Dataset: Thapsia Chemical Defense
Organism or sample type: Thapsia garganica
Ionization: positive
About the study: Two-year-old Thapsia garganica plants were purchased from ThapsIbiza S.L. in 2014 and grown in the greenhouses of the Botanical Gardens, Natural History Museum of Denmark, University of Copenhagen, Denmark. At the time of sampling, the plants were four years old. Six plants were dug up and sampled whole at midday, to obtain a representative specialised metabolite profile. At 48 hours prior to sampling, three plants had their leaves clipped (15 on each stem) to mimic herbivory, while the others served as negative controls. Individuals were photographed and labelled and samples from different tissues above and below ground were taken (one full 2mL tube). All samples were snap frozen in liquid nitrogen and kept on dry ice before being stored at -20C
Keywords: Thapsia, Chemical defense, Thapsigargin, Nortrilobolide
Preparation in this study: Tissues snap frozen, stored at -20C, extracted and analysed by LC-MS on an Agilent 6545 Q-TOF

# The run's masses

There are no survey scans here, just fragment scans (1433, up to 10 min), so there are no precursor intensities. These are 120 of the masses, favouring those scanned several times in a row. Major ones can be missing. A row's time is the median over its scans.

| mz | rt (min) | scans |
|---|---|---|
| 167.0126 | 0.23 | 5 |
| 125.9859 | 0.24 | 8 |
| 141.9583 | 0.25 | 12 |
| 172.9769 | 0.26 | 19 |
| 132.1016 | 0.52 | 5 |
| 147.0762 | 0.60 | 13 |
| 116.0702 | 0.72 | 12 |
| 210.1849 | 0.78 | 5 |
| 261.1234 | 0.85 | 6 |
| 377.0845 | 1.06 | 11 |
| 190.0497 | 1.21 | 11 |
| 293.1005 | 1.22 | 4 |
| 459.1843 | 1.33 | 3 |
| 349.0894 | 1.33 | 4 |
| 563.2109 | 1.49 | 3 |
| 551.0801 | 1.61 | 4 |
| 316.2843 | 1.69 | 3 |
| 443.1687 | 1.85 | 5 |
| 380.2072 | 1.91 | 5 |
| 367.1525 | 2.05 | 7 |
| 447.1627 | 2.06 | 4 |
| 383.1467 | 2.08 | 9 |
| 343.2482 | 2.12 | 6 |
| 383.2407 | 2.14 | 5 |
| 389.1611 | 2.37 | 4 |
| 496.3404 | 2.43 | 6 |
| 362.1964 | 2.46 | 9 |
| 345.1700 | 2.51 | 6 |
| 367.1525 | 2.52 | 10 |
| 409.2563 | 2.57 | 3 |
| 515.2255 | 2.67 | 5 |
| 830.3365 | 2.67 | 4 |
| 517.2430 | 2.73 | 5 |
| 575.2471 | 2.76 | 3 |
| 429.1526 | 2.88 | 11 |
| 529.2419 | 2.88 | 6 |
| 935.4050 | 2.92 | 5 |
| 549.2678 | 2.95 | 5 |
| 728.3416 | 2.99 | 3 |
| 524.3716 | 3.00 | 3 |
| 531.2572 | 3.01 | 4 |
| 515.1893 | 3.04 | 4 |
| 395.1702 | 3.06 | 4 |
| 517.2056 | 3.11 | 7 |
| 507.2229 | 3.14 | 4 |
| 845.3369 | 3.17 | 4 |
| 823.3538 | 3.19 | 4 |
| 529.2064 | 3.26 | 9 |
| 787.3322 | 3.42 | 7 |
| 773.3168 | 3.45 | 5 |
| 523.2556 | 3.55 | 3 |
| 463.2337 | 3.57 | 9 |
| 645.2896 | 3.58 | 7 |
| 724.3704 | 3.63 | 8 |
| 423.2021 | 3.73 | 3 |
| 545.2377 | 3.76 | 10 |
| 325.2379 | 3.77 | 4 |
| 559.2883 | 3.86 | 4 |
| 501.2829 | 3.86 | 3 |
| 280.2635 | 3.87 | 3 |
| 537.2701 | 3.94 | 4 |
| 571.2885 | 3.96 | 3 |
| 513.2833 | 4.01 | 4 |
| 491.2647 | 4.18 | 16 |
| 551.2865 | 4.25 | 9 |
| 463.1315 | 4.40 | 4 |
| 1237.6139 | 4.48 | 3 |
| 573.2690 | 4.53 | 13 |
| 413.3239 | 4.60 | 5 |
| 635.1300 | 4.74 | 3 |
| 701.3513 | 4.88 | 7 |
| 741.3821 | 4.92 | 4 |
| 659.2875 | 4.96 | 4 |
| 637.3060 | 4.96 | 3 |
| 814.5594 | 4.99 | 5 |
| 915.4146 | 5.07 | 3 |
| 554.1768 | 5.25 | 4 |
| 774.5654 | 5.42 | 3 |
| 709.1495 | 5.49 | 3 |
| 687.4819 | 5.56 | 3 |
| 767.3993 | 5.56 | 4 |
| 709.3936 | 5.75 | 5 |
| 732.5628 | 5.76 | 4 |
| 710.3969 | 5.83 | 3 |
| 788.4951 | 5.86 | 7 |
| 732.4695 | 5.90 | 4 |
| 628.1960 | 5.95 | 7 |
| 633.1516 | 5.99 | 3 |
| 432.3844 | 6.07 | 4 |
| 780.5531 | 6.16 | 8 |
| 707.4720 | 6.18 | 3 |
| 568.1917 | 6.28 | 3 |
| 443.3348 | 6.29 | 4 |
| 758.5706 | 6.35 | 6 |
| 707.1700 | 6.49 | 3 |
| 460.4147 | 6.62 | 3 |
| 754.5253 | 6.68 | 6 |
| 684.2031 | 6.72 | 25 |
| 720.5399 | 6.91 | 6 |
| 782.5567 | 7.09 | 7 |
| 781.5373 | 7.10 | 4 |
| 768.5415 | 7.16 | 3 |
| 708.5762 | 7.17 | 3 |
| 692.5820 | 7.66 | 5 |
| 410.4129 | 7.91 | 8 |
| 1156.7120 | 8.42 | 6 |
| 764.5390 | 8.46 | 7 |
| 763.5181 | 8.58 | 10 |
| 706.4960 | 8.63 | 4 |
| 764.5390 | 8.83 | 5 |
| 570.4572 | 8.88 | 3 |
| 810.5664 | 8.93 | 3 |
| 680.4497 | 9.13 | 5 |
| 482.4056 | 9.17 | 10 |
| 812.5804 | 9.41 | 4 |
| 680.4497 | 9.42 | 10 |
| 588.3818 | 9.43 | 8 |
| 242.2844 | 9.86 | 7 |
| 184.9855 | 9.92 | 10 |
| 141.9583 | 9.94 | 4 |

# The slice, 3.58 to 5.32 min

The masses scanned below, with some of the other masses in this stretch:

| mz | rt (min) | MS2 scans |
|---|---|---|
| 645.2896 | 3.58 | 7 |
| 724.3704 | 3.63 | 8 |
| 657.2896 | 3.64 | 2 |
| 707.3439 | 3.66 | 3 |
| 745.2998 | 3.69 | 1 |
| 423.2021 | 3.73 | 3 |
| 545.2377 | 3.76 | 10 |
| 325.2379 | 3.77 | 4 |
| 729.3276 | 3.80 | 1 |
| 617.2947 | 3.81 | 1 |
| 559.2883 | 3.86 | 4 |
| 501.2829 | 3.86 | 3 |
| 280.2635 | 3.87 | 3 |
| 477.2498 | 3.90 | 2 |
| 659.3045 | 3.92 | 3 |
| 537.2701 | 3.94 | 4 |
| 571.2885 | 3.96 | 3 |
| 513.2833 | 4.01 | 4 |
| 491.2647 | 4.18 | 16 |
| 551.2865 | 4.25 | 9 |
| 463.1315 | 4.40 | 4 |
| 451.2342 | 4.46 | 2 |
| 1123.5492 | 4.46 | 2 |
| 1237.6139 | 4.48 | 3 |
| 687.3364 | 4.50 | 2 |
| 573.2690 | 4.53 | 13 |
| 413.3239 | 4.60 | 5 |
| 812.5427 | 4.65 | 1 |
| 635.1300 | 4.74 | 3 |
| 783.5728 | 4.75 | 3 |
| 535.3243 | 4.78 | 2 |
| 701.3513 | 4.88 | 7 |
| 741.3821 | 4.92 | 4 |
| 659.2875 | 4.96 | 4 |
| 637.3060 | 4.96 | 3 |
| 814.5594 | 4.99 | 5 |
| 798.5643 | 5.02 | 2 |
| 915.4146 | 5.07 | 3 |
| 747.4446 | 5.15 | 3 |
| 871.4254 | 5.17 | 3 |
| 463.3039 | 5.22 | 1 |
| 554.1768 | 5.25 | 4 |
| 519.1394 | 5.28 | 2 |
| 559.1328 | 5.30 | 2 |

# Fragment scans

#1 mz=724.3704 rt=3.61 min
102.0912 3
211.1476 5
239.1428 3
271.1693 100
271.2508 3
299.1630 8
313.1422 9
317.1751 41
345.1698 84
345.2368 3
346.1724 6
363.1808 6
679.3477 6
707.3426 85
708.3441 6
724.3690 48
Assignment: Neutral losses: NH3 to 707.3426. Ranked ion formulas (unconfirmed): C28H58N3O18+ 0.17. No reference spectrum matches.

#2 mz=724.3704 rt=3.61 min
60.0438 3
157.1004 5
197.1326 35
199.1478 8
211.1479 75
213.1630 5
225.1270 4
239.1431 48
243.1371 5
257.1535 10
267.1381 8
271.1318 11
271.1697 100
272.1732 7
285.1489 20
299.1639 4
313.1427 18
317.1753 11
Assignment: Ranked ion formulas (unconfirmed): C40H54NO11+ 0.22; C33H58NO16+ 0.10. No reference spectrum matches.

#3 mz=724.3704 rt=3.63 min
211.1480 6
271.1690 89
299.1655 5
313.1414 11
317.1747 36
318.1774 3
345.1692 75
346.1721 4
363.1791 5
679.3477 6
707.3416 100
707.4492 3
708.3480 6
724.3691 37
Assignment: Neutral losses: NH3 to 707.3416. Ranked ion formulas (unconfirmed): C40H54NO11+ 0.54. If right, neutral C40H50O11, [M+NH4]+. If C40H54NO11+: assigned ions: 707.3416 C40H51O11+, 679.3477 C39H51O10+, 363.1791 C20H27O6+, 345.1692 C20H25O5+, 317.1747 C19H25O4+, 313.1414 C19H21O4+, 271.1690 C18H23O2+, 211.1480 C16H19+. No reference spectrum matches.

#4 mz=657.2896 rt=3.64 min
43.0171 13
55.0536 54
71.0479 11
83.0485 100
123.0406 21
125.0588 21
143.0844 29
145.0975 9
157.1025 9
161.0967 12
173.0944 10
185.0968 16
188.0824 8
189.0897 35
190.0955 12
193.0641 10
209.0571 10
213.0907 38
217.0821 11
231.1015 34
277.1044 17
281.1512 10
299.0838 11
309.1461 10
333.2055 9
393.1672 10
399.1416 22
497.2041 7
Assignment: Ion formula probably C35H45O12+. (p = 0.55).
Fragment ions: 399.1416: C22H23O7+; 393.1672: C24H25O5+; 333.2055: C20H29O4+; 309.1461: C20H21O3+; 231.1015: C14H15O3+; 213.0907: C14H13O2+; 193.0641: C14H9O+; 189.0897: C12H13O2+; 161.0967: C11H13O+; 143.0844: C11H11+; 125.0588: C7H9O2+; 83.0485: C5H7O+; 55.0536: C4H7+; 43.0171: C2H3O+

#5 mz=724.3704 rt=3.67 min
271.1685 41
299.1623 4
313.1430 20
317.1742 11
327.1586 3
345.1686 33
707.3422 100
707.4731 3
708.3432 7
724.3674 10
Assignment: Neutral losses: NH3 to 707.3422. Ranked ion formulas (unconfirmed): C44H51N3NaO5+ 0.20; C46H50N3O5+ 0.10. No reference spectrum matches.

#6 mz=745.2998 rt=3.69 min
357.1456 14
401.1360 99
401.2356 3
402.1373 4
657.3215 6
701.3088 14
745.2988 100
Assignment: Neutral losses: CO2 to 701.3088. Ranked ion formulas (unconfirmed): C45H45O10+ 0.34. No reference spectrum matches.

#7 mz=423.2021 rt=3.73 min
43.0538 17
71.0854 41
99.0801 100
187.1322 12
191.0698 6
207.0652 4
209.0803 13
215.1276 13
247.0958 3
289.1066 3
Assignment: Ion formula probably C22H31O8+. This scan alone may not settle the call. (p = 0.74).
Fragment ions: 215.1276: C11H19O4+; 209.0803: C11H13O4+; 191.0698: C11H11O3+; 187.1322: C10H19O3+; 99.0801: C6H11O+; 71.0854: C5H11+; 43.0538: C3H7+

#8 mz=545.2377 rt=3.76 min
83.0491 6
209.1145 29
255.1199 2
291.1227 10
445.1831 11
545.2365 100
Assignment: [M+Na]+ of C27H38O10, probably Neohelmanthicin C, CC=C(C)C(=O)OC(c1cc(OC)c2c(c1)OCO2)C(C)OC(=O)C(C)(O)C(C)OC(=O)CCCCC. (p = 0.73). Class: Benzodioxoles.
Possible structures for C27H38O10 [M+Na]+ (probability): Neohelmanthicin C, CC=C(C)C(=O)OC(c1cc(OC)c2c(c1)OCO2)C(C)OC(=O)C(C)(O)C(C)OC(=O)CCCCC: 0.73; other: 0.27
Fragment ions: 545.2365: C27H38NaO10+ precursor; 291.1227: C16H19O5+ (*C(C)C(OC(=O)C(C)=CC)c1cc(OC)c2c(c1)OCO2); 255.1199: C11H20NaO5+; 209.1145: C10H18NaO3+; 83.0491: C5H7O+ (*C(=O)C(C)=CC)

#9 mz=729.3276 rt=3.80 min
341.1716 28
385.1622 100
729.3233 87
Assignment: Ranked ion formulas (unconfirmed): C30H53N2O18+ 0.09. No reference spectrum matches.

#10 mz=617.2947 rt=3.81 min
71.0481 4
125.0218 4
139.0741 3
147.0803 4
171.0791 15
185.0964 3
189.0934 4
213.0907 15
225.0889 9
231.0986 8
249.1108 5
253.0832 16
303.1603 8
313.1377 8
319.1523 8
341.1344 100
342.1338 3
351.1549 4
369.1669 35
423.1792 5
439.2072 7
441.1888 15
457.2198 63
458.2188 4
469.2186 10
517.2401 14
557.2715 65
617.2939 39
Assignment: Ion formula probably C31H46NaO11+. This scan alone may not settle the call. (p = 0.69).
Possible structures for C31H46O11 [M+Na]+ (probability): COC1C(O)C(C)OC(OC2CC3CCC4C(CCC5(C)C(C6=CC(=O)OC6)CCC45O)C3(O)C(OC(C)=O)C2)C1O: 0.09; CCC(C)CCCCC(=O)OC1C(O)C(C)=C2C1C(C)(OC(C)=O)CC(OC(=O)C=C(C)C)C1(O)C2OC(=O)C1(C)O (in silico): 0.03; other: 0.88
Fragment ions: 617.2939: C31H46NaO11+ precursor; 557.2715: C29H42NaO9+ (C2H4O2 lost); 469.2186: C25H34NaO7+; 441.1888: C23H30NaO7+; 439.2072: C24H32NaO6+; 423.1792: C23H28NaO6+; 351.1549: C20H24NaO4+; 341.1344: C18H22NaO5+; 253.0832: C14H14NaO3+; 249.1108: C14H17O4+; 231.0986: C12H16NaO3+; 225.0889: C13H14NaO2+; 213.0907: C14H13O2+; 171.0791: C12H11O+; 147.0803: C10H11O+; 71.0481: C4H7O+

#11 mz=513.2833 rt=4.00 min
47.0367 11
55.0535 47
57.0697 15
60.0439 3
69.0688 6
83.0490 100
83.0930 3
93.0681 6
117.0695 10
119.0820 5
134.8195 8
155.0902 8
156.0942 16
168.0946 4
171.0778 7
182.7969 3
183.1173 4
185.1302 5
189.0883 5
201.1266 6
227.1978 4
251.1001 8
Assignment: By mass alone: 117.0695 C9H9+, 69.0688 C5H9+, 57.0697 C4H9+, 55.0535 C4H7+. No formula scored well. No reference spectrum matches.

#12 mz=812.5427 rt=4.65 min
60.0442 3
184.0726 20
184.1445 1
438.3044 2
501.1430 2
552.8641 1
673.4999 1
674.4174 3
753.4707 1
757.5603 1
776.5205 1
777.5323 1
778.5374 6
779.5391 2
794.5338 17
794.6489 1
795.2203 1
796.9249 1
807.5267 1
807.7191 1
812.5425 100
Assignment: Ion formula probably C44H79NO10P+. (p = 0.90). Class: Glycerophospholipids. This scan alone may not settle the call.
Fragment ions: 812.5425: C44H79NO10P+ precursor; 794.5338: C44H77NO9P+ (H2O lost); 776.5205: C44H75NO8P+ (2 H2O lost); 753.4707: C41H70O10P+ (C3H9N lost); 674.4174: C35H63O10P+•; 184.0726: C5H15NO4P+; 60.0442: C2H6NO+

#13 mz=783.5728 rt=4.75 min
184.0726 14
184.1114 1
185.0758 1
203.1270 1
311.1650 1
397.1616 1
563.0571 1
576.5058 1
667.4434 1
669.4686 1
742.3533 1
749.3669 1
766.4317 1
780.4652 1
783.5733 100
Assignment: Tentatively the lipid PC 36:4 (C44H80NO8P, [M+H]+). What was isolated is the M+1 isotope of that ion. (p = 0.59)

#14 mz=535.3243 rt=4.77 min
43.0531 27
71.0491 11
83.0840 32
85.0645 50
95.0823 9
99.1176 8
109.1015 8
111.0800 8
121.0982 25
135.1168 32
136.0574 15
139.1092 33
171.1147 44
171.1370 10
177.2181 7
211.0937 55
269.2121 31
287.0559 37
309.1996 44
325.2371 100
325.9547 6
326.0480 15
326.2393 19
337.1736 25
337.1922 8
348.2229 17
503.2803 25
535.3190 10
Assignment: Ion formula probably C28H48NaO8+. (p = 0.55).
Fragment ions: 535.3190: C28H48NaO8+ precursor; 325.2371: C19H33O4+; 269.2121: C16H29O3+; 211.0937: C9H16NaO4+; 171.1370: C10H19O2+; 139.1092: C7H16NaO+; 135.1168: C10H15+; 111.0800: C7H11O+; 109.1015: C8H13+; 99.1176: C7H15+; 85.0645: C5H9O+; 71.0491: C4H7O+

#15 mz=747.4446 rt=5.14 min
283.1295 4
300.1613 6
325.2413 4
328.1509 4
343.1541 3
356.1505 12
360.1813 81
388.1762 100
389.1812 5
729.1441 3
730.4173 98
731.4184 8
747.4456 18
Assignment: Neutral losses: NH3 to 730.4173. Ranked ion formulas (unconfirmed): C46H59N4O5+ 0.12. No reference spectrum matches.

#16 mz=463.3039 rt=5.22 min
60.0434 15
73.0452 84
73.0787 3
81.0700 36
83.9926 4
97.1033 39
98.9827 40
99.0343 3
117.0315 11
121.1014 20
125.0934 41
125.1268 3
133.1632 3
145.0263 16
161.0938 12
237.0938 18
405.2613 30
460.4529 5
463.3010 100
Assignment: By mass alone: 121.1014 C9H13+, 81.0700 C6H9+, 60.0434 C2H6NO+. No formula scored well. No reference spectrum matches.

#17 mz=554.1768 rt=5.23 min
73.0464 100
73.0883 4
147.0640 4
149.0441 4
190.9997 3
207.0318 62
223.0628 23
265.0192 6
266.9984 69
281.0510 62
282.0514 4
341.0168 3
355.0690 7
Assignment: Likely siloxane background ion. (p = 0.95)

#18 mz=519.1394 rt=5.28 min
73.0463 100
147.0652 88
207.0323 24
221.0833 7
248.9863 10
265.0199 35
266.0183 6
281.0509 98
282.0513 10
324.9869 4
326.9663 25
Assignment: Likely siloxane background ion. (p = 0.95)

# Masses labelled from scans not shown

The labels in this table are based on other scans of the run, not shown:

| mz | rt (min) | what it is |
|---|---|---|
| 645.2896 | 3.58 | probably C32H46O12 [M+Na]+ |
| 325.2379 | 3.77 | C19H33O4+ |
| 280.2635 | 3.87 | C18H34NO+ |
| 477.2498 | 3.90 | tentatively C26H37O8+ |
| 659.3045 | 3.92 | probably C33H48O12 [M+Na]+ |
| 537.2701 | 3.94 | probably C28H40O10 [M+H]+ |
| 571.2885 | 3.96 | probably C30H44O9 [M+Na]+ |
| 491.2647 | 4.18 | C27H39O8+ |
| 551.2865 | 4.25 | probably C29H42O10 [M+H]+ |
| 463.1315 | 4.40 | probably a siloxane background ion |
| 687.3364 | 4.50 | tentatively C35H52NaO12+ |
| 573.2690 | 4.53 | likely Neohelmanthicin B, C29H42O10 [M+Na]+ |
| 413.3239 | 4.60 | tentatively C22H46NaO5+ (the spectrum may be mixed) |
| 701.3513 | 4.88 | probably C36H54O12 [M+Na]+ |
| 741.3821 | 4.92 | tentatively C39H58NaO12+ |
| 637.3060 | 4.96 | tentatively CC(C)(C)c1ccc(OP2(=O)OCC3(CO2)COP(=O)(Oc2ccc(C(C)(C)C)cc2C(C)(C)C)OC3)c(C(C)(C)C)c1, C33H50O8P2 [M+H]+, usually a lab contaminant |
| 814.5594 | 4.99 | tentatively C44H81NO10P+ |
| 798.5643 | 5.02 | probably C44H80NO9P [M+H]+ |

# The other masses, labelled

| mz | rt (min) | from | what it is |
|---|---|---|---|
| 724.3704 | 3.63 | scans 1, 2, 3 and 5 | unlabelled |
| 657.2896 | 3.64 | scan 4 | tentatively C35H45O12+ |
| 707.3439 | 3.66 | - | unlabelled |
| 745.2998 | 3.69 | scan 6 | unlabelled |
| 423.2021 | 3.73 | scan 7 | tentatively C22H31O8+ |
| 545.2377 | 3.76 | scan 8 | likely Neohelmanthicin C, C27H38O10 [M+Na]+ |
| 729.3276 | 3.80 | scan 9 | unlabelled |
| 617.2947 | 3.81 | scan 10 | tentatively C31H46NaO11+ |
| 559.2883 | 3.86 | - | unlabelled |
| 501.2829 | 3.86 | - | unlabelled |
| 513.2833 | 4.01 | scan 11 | unlabelled |
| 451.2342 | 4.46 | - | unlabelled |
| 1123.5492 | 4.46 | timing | probably [2M+Na]+ of the molecule that gives 573.2690 (likely Neohelmanthicin B) |
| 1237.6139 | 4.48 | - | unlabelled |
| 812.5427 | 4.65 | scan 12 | tentatively C44H79NO10P+ |
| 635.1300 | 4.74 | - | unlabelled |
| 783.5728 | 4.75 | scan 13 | perhaps an isotope peak of C44H81NO8P+ |
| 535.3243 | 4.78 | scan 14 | tentatively C28H48NaO8+ |
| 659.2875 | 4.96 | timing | probably [M+Na]+ of the molecule that gives 637.3060 (C33H50O8P2), usually a lab contaminant |
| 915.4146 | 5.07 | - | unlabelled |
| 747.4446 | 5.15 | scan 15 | unlabelled |
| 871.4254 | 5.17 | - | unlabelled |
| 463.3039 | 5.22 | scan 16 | unlabelled |
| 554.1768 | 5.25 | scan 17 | probably a siloxane background ion |
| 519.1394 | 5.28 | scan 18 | probably a siloxane background ion |
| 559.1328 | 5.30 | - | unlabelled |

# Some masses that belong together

- At 4.53 min, 2 masses probably come from one molecule, likely Neohelmanthicin B (C29H42O10): 573.2690 [M+Na]+ and 1123.5492 [2M+Na]+.
- At 4.96 min, 2 masses probably come from one molecule, tentatively CC(C)(C)c1ccc(OP2(=O)OCC3(CO2)COP(=O)(Oc2ccc(C(C)(C)C)cc2C(C)(C)C)OC3)c(C(C)(C)C)c1 (C33H50O8P2), usually a lab contaminant: 637.3060 [M+H]+ and 659.2875 [M+Na]+.